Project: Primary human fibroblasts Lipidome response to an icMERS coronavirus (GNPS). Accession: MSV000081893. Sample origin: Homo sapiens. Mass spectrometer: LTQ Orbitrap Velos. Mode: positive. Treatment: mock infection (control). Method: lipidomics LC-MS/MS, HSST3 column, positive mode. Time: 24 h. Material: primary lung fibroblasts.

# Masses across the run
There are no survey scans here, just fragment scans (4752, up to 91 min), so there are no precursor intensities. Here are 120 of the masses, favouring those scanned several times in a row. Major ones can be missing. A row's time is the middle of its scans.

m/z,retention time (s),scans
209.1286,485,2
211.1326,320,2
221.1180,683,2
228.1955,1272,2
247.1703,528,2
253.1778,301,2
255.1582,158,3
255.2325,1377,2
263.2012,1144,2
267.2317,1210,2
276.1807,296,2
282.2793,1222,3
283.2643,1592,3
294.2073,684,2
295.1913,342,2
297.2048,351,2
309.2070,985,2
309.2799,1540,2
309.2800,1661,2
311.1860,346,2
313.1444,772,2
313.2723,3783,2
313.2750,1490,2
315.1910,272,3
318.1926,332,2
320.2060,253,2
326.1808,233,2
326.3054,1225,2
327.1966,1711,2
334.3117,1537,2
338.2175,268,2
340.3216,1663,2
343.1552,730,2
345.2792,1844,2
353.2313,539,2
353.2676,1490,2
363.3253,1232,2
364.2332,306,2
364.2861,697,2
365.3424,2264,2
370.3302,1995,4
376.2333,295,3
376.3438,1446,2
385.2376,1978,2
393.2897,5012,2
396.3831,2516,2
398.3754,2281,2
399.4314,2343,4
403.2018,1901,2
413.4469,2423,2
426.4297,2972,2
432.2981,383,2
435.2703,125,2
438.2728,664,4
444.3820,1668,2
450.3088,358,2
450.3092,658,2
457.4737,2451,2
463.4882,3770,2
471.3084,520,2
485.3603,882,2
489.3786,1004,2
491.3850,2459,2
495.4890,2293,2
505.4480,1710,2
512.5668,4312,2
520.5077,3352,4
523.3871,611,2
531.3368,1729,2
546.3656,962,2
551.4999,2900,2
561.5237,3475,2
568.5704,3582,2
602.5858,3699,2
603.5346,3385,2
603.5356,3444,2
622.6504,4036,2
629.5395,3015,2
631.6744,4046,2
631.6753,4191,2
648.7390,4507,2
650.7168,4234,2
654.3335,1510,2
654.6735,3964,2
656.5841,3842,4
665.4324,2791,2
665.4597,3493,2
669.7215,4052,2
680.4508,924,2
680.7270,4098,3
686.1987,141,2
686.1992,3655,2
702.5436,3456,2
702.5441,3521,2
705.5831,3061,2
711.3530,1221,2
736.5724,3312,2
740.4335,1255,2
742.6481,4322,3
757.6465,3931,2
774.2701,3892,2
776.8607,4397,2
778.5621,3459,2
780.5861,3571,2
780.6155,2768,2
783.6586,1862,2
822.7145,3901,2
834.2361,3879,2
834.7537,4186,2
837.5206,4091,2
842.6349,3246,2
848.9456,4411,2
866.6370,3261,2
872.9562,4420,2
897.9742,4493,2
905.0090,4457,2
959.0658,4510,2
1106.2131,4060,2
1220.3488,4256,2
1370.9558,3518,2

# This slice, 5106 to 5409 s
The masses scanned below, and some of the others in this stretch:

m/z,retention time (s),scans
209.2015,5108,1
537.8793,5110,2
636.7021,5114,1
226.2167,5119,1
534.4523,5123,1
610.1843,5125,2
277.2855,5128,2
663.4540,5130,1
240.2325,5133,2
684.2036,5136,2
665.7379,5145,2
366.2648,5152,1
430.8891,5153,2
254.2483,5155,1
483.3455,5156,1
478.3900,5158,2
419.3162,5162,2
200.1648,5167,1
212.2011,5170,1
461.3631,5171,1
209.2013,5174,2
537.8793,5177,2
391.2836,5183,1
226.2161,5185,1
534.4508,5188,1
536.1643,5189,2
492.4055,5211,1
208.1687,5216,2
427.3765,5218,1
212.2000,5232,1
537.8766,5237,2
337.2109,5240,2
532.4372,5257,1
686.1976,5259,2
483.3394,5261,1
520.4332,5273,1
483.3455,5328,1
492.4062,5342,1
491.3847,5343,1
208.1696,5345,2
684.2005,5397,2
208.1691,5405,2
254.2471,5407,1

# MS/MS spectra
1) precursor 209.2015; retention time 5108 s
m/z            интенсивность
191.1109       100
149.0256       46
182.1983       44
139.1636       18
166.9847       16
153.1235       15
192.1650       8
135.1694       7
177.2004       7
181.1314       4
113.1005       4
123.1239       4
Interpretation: The ion is C13H25N2+. A better scan would help confirm this. Some main peaks are unassigned, so the spectrum may be mixed.

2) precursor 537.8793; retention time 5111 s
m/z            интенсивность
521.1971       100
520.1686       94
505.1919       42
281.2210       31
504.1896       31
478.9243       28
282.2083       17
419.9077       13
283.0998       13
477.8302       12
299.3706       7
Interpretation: Reads as inorganic or metal-containing ion. A better scan would help confirm this. Estimated probability 0.78.

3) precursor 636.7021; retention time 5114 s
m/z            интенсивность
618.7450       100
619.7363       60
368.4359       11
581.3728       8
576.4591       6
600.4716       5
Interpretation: Best ion formula, uncertain: C43H90NO+. A better scan would help confirm this.

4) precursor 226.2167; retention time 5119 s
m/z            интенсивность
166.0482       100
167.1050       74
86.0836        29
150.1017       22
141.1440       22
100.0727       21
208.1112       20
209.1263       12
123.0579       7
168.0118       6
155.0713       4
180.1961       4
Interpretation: Best ion formula, uncertain: C14H28NO+. Another ion of the same compound would help confirm this. Some main peaks are unassigned, so the spectrum may be mixed.

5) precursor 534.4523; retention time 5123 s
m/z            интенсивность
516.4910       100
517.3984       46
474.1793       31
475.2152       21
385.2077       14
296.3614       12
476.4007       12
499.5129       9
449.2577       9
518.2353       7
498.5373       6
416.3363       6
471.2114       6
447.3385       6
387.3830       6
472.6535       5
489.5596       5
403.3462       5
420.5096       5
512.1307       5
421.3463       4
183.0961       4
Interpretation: Best ion formula, uncertain: C33H60NO4+. A better scan would help confirm this.

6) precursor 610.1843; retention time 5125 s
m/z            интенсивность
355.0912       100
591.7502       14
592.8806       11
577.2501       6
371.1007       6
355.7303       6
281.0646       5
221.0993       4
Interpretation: Reads as siloxane background ion. A better scan would help confirm this. Estimated probability 0.93.

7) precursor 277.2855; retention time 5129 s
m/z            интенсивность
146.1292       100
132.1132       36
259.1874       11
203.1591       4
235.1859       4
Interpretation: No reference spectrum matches. No confident formula.

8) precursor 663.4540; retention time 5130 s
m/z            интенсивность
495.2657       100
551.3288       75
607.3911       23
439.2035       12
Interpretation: [M+H]+ of C42H63O4P; probably Tris(2,4-di-tert-butylphenyl)phosphate, CC(C)(C)c1ccc(OP(=O)(Oc2ccc(C(C)(C)C)cc2C(C)(C)C)Oc2ccc(C(C)(C)C)cc2C(C)(C)C)c(C(C)(C)C)c1 or a near isomer. Estimated probability 0.75. Likely class: Organic phosphoric acids and derivatives.
Possible structures for C42H63O4P [M+H]+ (probability):
- Tris(2,4-di-tert-butylphenyl)phosphate, CC(C)(C)c1ccc(OP(=O)(Oc2ccc(C(C)(C)C)cc2C(C)(C)C)Oc2ccc(C(C)(C)C)cc2C(C)(C)C)c(C(C)(C)C)c1: 49%
- tris(3,5-ditert-butylphenyl) phosphate, CC(C)(C)c1cc(OP(=O)(Oc2cc(C(C)(C)C)cc(C(C)(C)C)c2)Oc2cc(C(C)(C)C)cc(C(C)(C)C)c2)cc(C(C)(C)C)c1: 4%
- not listed: 47%
Annotated peaks:
- 607.3911: C38H56O4P+ (loss of C4H8)
- 551.3288: C34H48O4P+ (loss of C8H16)
- 495.2657: C30H40O4P+ (loss of C12H24)
- 439.2035: C26H32O4P+

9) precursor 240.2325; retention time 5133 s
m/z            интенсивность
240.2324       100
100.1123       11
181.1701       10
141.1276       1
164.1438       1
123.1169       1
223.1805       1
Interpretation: Best ion formula, uncertain: C15H30NO+. Estimated probability 0.64.
Annotated peaks:
- 240.2324: C15H30NO+ (precursor)
- 141.1276: C9H17O+ (loss of C6H13N)
- 123.1169: C9H15+ (loss of C6H15NO)
- 100.1123: C6H14N+ (loss of C9H16O)

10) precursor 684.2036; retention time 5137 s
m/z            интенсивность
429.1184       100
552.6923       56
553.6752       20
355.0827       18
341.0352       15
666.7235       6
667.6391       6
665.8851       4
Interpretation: Reads as siloxane background ion. A better scan would help confirm this. Estimated probability 0.93.

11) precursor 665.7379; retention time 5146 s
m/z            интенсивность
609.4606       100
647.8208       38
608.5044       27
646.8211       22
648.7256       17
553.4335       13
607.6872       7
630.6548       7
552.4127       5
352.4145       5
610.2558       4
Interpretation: Reads as inorganic or metal-containing ion. A better scan would help confirm this. Estimated probability 0.55.

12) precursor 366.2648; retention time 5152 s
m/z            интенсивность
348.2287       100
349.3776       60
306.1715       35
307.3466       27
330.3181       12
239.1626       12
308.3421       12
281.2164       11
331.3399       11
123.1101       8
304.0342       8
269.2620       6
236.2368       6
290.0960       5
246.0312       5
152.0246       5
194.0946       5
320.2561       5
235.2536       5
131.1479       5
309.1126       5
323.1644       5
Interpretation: Best ion formula, uncertain: C21H36NO4+. A better scan would help confirm this.

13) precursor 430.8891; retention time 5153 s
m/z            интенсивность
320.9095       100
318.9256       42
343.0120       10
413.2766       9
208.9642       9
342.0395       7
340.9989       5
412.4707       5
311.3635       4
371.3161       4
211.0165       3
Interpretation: Reads as inorganic or metal-containing ion. A better scan would help confirm this. Estimated probability 0.78.

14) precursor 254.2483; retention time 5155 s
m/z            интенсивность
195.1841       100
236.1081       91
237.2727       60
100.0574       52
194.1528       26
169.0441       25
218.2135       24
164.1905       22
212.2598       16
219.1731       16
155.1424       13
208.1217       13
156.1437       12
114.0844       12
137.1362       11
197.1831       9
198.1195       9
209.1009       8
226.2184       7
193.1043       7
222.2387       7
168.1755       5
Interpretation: Best ion formula, uncertain: C16H32NO+. A better scan would help confirm this. Some main peaks are unassigned, so the spectrum may be mixed.

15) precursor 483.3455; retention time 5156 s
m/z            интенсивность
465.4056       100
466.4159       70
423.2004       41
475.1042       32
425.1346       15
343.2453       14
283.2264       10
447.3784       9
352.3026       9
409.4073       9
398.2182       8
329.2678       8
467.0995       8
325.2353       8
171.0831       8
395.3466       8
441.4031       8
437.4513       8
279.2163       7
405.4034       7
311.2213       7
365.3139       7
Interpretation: Best ion formula, uncertain: C29H48NaO4+. Another ion of the same compound would help confirm this.

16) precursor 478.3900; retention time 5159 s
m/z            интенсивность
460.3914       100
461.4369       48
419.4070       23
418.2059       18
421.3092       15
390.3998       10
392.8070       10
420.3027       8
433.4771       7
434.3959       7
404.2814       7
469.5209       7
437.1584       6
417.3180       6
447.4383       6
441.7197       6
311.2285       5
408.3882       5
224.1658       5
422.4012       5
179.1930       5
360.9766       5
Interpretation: Best ion formula, uncertain: C29H52NO4+. Another ion of the same compound would help confirm this. Some main peaks are unassigned, so the spectrum may be mixed.

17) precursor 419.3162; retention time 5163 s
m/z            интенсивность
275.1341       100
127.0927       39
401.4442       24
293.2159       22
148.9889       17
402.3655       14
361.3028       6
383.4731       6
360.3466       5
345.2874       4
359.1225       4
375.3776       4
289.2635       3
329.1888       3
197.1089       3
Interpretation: Best ion formula, uncertain: C26H43O4+. A better scan would help confirm this. Some main peaks are unassigned, so the spectrum may be mixed.

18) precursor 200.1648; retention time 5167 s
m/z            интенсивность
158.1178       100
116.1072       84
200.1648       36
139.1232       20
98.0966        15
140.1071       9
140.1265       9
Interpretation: Likely formula C11H21NO2 ([M+H]+, ion C11H22NO2+). Estimated probability 0.74.
Annotated peaks:
- 200.1648: C11H22NO2+ (precursor)
- 158.1178: C8H16NO2+ (loss of C3H6)
- 140.1071: C8H14NO+ (loss of C3H8O)
- 116.1072: C6H14NO+ (loss of C5H8O)
- 98.0966: C6H12N+ (loss of C5H10O2)

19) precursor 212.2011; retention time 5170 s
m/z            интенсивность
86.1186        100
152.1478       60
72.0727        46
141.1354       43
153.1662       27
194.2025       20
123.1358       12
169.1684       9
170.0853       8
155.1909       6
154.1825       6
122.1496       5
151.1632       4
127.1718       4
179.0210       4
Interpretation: Best ion formula, uncertain: C13H26NO+. Some main peaks are unassigned, so the spectrum may be mixed.

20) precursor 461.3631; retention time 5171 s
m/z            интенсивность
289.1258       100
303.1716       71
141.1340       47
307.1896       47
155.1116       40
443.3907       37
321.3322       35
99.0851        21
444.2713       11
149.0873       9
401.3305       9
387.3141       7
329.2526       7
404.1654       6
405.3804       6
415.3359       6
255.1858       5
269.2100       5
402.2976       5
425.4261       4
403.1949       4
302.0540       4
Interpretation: The ion is C29H49O4+. A better scan would help confirm this. Some main peaks are unassigned, so the spectrum may be mixed.

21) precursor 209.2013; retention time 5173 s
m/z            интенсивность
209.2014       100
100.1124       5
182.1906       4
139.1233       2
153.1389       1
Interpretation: Likely formula C13H24N2 ([M+H]+, ion C13H25N2+). Estimated probability 0.82.
Annotated peaks:
- 209.2014: C13H25N2+ (precursor)
- 182.1906: C12H24N+ (loss of HCN)
- 153.1389: C9H17N2+ (loss of C4H8)
- 139.1233: C8H15N2+ (loss of C5H10)
- 100.1124: C6H14N+ (loss of C7H11N)

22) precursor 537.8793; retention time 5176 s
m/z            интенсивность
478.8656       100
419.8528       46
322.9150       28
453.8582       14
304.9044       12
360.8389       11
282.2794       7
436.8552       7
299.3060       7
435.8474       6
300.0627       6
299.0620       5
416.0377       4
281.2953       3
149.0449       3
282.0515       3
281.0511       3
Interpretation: Reads as inorganic or metal-containing ion. Estimated probability 0.80.

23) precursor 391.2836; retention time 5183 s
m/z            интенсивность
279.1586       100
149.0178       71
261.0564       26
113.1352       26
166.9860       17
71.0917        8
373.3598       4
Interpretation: Likely formula C24H38O4 ([M+H]+, ion C24H39O4+). Some main peaks are unassigned, so the spectrum may be mixed.

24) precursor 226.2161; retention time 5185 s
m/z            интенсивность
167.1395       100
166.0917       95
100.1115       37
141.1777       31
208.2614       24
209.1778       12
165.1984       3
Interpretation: Best ion formula, uncertain: C14H28NO+. Another ion of the same compound would help confirm this. Some main peaks are unassigned, so the spectrum may be mixed.

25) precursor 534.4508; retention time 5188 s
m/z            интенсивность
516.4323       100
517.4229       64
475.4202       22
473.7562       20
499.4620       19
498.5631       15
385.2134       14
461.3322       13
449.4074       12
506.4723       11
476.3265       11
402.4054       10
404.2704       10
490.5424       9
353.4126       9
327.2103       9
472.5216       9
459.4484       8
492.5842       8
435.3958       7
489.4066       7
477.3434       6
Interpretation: Best ion formula, uncertain: C33H60NO4+. A better scan would help confirm this.

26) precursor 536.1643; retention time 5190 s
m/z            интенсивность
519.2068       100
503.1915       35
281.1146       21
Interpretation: Reads as siloxane background ion. A better scan would help confirm this. Estimated probability 0.93.

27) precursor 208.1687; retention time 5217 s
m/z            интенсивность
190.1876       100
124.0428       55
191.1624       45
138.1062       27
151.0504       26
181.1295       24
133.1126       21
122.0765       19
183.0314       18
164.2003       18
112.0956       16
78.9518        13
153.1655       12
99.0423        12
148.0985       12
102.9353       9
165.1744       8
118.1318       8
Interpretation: Best ion formula, uncertain: C13H22NO+. A better scan would help confirm this.

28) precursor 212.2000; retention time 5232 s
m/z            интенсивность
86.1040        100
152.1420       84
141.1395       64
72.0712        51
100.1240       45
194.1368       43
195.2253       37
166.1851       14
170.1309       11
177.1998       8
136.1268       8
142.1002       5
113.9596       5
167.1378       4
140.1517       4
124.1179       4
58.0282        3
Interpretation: Best ion formula, uncertain: C13H26NO+. A better scan would help confirm this. Some main peaks are unassigned, so the spectrum may be mixed.

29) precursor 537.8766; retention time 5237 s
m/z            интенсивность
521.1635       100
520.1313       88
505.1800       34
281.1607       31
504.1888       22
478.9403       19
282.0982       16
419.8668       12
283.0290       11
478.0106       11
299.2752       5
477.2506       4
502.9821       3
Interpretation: Reads as inorganic or metal-containing ion. A better scan would help confirm this. Estimated probability 0.78.

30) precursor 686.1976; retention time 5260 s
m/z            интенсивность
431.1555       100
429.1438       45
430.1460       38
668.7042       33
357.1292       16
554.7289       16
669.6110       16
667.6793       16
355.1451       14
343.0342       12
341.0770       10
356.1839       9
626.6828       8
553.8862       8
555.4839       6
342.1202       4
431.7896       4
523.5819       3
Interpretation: Reads as siloxane background ion. A better scan would help confirm this. Estimated probability 0.93.

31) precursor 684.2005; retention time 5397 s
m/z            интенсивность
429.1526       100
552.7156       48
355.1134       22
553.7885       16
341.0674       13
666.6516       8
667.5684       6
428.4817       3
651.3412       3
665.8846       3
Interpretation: Reads as siloxane background ion. A better scan would help confirm this. Estimated probability 0.93.

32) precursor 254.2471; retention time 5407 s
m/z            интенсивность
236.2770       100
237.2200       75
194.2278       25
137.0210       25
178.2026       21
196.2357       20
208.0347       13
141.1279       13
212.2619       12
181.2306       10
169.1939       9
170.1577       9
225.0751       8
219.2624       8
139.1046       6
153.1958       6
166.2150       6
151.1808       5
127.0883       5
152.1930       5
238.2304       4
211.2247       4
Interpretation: Best ion formula, uncertain: C16H32NO+. Some main peaks are unassigned, so the spectrum may be mixed.

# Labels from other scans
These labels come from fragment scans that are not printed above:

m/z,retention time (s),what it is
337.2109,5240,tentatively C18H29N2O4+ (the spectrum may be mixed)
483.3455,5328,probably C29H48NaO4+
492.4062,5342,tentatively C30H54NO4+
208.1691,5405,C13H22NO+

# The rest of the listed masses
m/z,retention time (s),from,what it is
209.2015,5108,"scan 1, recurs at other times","probably C13H25N2+ (the spectrum may be mixed) (perhaps background, or a peak's tail)"
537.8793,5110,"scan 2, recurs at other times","probably an inorganic or metal-containing ion (perhaps background, or a peak's tail)"
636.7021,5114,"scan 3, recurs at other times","tentatively C43H90NO+ (perhaps background, or a peak's tail)"
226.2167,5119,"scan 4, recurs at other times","tentatively C14H28NO+ (the spectrum may be mixed) (perhaps background, or a peak's tail)"
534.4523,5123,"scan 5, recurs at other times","tentatively C33H60NO4+ (perhaps background, or a peak's tail)"
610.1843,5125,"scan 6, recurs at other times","probably a siloxane background ion (perhaps background, or a peak's tail)"
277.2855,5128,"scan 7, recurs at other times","not assigned (perhaps background, or a peak's tail)"
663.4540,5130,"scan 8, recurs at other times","likely Tris(2,4-di-tert-butylphenyl)phosphate or an isomer, C42H63O4P [M+H]+, usually a lab contaminant (perhaps background, or a peak's tail)"
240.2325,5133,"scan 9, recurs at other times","tentatively C15H30NO+ (perhaps background, or a peak's tail)"
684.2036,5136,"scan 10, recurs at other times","probably a siloxane background ion (perhaps background, or a peak's tail)"
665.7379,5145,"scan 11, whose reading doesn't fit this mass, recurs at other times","not assigned (perhaps background, or a peak's tail)"
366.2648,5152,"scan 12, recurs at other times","tentatively C21H36NO4+ (perhaps background, or a peak's tail)"
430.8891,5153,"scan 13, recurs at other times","probably an inorganic or metal-containing ion (perhaps background, or a peak's tail)"
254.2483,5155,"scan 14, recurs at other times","tentatively C16H32NO+ (the spectrum may be mixed) (perhaps background, or a peak's tail)"
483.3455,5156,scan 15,tentatively C29H48NaO4+
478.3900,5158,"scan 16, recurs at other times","tentatively C29H52NO4+ (the spectrum may be mixed) (perhaps background, or a peak's tail)"
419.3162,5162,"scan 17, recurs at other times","tentatively C26H43O4+ (the spectrum may be mixed) (perhaps background, or a peak's tail)"
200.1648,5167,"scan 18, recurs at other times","probably C11H21NO2 [M+H]+ (perhaps background, or a peak's tail)"
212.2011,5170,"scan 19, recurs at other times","tentatively C13H26NO+ (the spectrum may be mixed) (perhaps background, or a peak's tail)"
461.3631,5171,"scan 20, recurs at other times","probably C29H49O4+ (the spectrum may be mixed) (perhaps background, or a peak's tail)"
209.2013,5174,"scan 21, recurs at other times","probably C13H24N2 [M+H]+ (perhaps background, or a peak's tail)"
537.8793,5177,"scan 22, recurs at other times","probably an inorganic or metal-containing ion (perhaps background, or a peak's tail)"
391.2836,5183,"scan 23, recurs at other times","probably C24H38O4 [M+H]+ (the spectrum may be mixed) (perhaps background, or a peak's tail)"
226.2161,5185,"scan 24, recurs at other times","tentatively C14H28NO+ (the spectrum may be mixed) (perhaps background, or a peak's tail)"
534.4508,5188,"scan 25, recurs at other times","tentatively C33H60NO4+ (perhaps background, or a peak's tail)"
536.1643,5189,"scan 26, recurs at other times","probably a siloxane background ion (perhaps background, or a peak's tail)"
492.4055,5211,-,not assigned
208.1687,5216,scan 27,tentatively C13H22NO+
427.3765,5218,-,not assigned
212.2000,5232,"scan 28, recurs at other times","tentatively C13H26NO+ (the spectrum may be mixed) (perhaps background, or a peak's tail)"
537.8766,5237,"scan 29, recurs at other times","probably an inorganic or metal-containing ion (perhaps background, or a peak's tail)"
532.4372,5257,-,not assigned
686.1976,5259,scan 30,probably a siloxane background ion
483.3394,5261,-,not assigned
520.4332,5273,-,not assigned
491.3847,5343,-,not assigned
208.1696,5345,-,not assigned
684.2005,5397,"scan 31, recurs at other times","probably a siloxane background ion (perhaps background, or a peak's tail)"
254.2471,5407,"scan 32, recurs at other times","tentatively C16H32NO+ (the spectrum may be mixed) (perhaps background, or a peak's tail)"